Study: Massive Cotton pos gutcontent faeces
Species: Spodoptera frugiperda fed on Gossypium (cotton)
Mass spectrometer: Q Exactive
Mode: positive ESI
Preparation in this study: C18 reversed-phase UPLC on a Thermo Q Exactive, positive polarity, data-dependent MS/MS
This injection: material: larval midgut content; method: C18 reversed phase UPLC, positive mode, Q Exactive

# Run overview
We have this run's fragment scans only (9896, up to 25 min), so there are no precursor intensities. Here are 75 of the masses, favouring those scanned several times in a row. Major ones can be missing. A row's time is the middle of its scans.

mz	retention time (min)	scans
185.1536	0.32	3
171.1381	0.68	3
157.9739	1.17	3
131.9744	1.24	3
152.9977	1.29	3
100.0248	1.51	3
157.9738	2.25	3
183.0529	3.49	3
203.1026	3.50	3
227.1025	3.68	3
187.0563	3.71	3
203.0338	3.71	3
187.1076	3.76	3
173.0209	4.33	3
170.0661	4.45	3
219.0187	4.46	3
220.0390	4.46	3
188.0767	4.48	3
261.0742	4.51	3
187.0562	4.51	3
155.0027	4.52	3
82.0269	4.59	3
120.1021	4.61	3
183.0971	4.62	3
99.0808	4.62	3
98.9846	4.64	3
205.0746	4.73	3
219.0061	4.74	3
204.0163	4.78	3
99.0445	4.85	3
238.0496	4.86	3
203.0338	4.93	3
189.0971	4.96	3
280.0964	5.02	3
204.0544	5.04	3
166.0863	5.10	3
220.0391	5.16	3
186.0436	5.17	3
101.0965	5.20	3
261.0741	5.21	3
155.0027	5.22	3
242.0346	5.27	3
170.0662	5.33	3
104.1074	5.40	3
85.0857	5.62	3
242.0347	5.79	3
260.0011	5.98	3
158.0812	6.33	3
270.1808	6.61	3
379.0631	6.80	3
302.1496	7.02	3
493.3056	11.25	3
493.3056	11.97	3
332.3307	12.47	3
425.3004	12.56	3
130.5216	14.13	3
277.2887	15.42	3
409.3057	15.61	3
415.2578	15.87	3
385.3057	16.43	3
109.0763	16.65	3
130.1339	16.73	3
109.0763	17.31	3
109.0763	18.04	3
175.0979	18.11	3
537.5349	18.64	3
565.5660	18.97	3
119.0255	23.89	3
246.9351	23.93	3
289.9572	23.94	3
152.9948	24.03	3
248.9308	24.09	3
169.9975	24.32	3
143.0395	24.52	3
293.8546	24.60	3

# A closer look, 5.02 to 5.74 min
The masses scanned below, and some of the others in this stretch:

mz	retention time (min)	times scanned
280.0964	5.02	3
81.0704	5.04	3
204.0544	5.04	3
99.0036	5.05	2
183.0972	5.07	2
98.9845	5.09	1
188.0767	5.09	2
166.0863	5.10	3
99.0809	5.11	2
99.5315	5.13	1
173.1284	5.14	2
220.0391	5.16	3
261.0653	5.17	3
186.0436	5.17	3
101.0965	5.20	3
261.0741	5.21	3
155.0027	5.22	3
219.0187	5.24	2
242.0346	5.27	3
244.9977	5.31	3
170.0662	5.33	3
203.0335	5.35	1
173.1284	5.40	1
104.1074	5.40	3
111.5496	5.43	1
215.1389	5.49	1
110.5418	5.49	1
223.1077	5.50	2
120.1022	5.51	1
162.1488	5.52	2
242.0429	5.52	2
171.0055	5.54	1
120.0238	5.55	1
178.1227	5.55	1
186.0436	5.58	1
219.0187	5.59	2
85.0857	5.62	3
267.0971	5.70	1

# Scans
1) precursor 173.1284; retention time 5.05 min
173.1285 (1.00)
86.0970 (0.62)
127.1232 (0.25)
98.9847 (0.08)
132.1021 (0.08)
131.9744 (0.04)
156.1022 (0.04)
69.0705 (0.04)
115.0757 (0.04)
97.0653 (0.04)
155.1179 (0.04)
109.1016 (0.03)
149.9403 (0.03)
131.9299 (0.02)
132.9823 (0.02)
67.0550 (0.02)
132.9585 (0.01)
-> C8H17N2O2+; most likely C8H16N2O2 as [M+H]+. No structure assigned. Class: Carboxylic acids and derivatives.
Candidates for C8H16N2O2 [M+H]+, with the chance of each: 13% CC(N)=NC(CC(C)C)C(=O)O (in silico) | 87% not listed
Peak assignments: 173.1285 C8H17N2O2+ precursor | 156.1022 C8H14NO2+ (NH3 lost) | 155.1179 C8H15N2O+ (H2O lost) | 132.1021 C6H14NO2+ (C2H3N lost) | 127.1232 C7H15N2+ (CH2O2 lost) | 115.0757 C6H11O2+ (C2H6N2 lost) | 97.0653 C6H9O+ (C2H8N2O lost) | 86.0970 C5H12N+ (C3H5NO2 lost) | 69.0705 C5H9+

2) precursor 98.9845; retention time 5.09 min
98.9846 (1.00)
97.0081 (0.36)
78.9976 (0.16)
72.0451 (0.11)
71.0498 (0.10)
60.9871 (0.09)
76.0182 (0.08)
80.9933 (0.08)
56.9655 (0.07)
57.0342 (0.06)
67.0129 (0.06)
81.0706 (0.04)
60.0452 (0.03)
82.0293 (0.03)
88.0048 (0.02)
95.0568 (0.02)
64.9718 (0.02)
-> Not annotated.

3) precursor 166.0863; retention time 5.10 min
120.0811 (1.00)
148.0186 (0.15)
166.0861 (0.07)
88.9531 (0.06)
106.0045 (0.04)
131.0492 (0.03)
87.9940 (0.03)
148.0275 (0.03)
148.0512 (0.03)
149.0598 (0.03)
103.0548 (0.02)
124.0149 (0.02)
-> C9H12NO2+; most likely C9H11NO2 as [M+H]+. No structure assigned. Class: Carboxylic acids and derivatives.
Candidates for C9H11NO2 [M+H]+, with the chance of each: 46% Phenylalanine, NC(Cc1ccccc1)C(=O)O | 54% not listed
Peak assignments: 166.0861 C9H12NO2+ precursor | 120.0811 C8H10N+ (CH2O2 lost)

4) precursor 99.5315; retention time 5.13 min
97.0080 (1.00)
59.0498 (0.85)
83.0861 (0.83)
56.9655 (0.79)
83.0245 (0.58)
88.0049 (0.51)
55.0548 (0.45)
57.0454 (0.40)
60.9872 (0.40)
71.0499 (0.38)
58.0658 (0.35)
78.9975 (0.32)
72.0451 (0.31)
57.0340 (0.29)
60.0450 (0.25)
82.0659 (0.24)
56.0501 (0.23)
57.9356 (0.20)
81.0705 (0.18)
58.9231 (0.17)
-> No confident match or formula.

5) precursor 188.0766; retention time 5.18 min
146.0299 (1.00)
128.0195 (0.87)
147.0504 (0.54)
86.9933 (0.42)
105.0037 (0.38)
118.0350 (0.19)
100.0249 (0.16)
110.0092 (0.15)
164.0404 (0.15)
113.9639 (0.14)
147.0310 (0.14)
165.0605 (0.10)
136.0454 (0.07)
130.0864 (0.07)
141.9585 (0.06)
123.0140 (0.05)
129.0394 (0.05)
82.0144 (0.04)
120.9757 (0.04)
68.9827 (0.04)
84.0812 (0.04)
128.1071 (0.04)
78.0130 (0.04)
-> Precursor loses C3H6 to 146.0299.

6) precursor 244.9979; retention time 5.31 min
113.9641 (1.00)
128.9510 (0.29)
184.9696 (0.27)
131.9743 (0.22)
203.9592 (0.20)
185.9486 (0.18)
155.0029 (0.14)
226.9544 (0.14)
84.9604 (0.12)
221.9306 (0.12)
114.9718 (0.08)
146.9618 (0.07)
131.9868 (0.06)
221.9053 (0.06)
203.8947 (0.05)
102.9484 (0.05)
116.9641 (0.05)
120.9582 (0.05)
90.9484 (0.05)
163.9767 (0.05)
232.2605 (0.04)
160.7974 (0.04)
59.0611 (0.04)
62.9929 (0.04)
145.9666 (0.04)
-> Likely inorganic or metal-containing ion.

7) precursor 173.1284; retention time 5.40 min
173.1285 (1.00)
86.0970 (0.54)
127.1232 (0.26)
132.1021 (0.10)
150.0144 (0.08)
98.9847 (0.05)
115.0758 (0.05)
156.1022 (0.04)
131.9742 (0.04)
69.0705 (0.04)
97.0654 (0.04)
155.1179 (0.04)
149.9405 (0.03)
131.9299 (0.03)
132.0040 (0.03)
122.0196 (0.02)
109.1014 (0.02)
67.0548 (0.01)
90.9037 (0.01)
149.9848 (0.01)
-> C8H17N2O2+; most likely C8H16N2O2 as [M+H]+. No structure assigned. Class: Carboxylic acids and derivatives.
Candidates for C8H16N2O2 [M+H]+, with the chance of each: 13% CC(N)=NC(CC(C)C)C(=O)O (in silico) | 87% not listed
Peak assignments: 173.1285 C8H17N2O2+ precursor | 156.1022 C8H14NO2+ (NH3 lost) | 155.1179 C8H15N2O+ (H2O lost) | 132.1021 C6H14NO2+ (C2H3N lost) | 127.1232 C7H15N2+ (CH2O2 lost) | 115.0758 C6H11O2+ (C2H6N2 lost) | 97.0654 C6H9O+ (C2H8N2O lost) | 86.0970 C5H12N+ (C3H5NO2 lost) | 69.0705 C5H9+

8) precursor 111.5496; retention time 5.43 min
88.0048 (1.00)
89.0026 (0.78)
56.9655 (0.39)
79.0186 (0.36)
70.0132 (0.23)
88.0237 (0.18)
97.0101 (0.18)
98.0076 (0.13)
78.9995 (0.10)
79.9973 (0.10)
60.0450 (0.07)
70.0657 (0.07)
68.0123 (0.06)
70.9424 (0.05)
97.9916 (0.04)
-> Unknown.

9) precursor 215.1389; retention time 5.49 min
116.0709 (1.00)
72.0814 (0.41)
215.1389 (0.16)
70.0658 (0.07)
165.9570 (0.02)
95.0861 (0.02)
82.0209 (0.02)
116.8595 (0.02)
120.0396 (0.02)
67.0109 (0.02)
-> [M+H]+ of C10H18N2O3; a weak lead is Valylproline, CC(C)C(N)C(=O)N1CCCC1C(=O)O or something close to it. Class: Carboxylic acids and derivatives.
Candidates for C10H18N2O3 [M+H]+, with the chance of each: 38% Valylproline, CC(C)C(N)C(=O)N1CCCC1C(=O)O | 62% not listed
Peak assignments: 215.1389 C10H19N2O3+ precursor | 116.0709 C5H10NO2+ (C5H9NO lost) | 72.0814 C4H10N+ | 70.0658 C4H8N+

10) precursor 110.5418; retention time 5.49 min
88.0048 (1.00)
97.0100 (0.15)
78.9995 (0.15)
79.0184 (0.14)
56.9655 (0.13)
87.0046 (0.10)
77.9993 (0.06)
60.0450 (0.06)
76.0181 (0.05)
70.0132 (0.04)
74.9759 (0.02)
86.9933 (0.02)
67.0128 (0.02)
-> Unassigned.

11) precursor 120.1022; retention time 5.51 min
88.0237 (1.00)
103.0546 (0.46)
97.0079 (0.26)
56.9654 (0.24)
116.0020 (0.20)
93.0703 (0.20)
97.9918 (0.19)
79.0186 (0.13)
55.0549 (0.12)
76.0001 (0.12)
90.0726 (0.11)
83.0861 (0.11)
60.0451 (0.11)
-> Small ions: 60.0451 C2H6NO+.

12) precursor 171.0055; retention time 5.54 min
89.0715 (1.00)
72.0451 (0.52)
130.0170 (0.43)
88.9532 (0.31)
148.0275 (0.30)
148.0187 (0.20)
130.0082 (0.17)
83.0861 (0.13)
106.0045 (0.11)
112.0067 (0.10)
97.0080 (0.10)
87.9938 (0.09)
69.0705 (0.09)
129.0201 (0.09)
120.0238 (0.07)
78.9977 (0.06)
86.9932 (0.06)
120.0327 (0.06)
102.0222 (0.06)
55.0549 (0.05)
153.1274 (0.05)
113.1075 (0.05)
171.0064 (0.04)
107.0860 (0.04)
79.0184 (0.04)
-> No confident match or formula.

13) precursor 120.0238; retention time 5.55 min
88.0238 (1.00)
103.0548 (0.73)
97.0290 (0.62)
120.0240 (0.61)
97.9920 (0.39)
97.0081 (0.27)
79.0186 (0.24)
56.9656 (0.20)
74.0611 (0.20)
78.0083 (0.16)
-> Unassigned.

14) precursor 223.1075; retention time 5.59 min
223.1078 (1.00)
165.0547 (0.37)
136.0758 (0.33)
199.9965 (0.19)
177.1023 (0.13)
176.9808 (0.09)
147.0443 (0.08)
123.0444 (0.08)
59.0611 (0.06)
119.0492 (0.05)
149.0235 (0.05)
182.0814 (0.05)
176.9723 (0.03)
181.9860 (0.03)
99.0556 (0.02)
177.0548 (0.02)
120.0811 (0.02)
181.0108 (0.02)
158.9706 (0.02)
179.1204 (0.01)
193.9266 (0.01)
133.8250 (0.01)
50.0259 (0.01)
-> C11H15N2O3+; most likely C11H14N2O3 as [M+H]+. No structure assigned. Class: Carboxylic acids and derivatives.
Peak assignments: 223.1078 C11H15N2O3+ precursor | 182.0814 C9H12NO3+ (C2H3N lost) | 177.1023 C10H13N2O+ (CH2O2 lost) | 177.0548 C10H9O3+ (CH6N2 lost) | 165.0547 C9H9O3+ (C2H6N2 lost) | 149.0235 C8H5O3+ (C3H10N2 lost) | 147.0443 C9H7O2+ (C2H8N2O lost) | 136.0758 C8H10NO+ (C3H5NO2 lost) | 123.0444 C7H7O2+ | 120.0811 C8H10N+ | 119.0492 C8H7O+ | 99.0556 C4H7N2O+ | 59.0611 C2H7N2+

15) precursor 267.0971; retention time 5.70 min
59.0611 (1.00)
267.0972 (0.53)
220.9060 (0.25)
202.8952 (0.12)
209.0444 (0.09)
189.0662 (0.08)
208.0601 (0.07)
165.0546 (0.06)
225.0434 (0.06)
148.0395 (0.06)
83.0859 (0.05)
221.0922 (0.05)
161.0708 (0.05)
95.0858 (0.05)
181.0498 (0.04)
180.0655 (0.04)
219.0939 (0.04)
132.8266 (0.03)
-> Formula only (level 4): C12H14N2O5, [M+H]+.
Peak assignments: 267.0972 C12H15N2O5+ precursor | 221.0922 C11H13N2O3+ (CH2O2 lost) | 209.0444 C10H9O5+ (C2H6N2 lost) | 208.0601 C10H10NO4+ (C2H5NO lost) | 189.0662 C10H9N2O2+ (C2H6O3 lost) | 181.0498 C9H9O4+ (C3H6N2O lost) | 180.0655 C9H10NO3+ (C3H5NO2 lost) | 165.0546 C9H9O3+ | 161.0708 C9H9N2O+ | 148.0395 C8H6NO2+ | 95.0858 C7H11+ | 83.0859 C6H11+ | 59.0611 C2H7N2+

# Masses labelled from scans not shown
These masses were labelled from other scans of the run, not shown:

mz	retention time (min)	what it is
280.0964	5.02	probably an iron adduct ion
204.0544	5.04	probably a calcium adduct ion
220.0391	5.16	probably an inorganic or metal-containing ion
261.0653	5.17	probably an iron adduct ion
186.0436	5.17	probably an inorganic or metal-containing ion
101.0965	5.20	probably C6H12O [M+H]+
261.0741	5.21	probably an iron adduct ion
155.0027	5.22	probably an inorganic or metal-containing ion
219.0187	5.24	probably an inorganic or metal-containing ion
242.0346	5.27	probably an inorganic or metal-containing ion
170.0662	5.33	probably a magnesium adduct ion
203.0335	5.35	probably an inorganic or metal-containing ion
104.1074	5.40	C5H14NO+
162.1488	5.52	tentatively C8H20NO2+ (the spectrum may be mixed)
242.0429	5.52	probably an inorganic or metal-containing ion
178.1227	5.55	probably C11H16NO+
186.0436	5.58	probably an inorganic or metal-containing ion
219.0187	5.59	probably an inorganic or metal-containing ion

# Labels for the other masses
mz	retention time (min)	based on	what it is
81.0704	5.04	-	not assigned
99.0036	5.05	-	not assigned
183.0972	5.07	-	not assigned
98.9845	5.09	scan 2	not assigned
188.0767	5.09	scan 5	not assigned
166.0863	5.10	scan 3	probably C9H11NO2 [M+H]+
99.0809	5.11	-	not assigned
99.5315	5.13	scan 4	not assigned
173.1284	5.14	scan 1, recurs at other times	probably C8H16N2O2 [M+H]+ (perhaps background, or a peak's tail)
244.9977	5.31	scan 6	probably an inorganic or metal-containing ion
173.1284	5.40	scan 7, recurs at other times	probably C8H16N2O2 [M+H]+ (perhaps background, or a peak's tail)
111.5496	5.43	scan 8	not assigned
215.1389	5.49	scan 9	tentatively Valylproline or an isomer, C10H18N2O3 [M+H]+
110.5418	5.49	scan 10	not assigned
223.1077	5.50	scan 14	probably C11H14N2O3 [M+H]+
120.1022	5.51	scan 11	not assigned
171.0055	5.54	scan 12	not assigned
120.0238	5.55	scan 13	not assigned
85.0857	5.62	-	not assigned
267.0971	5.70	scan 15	probably C12H14N2O5 [M+H]+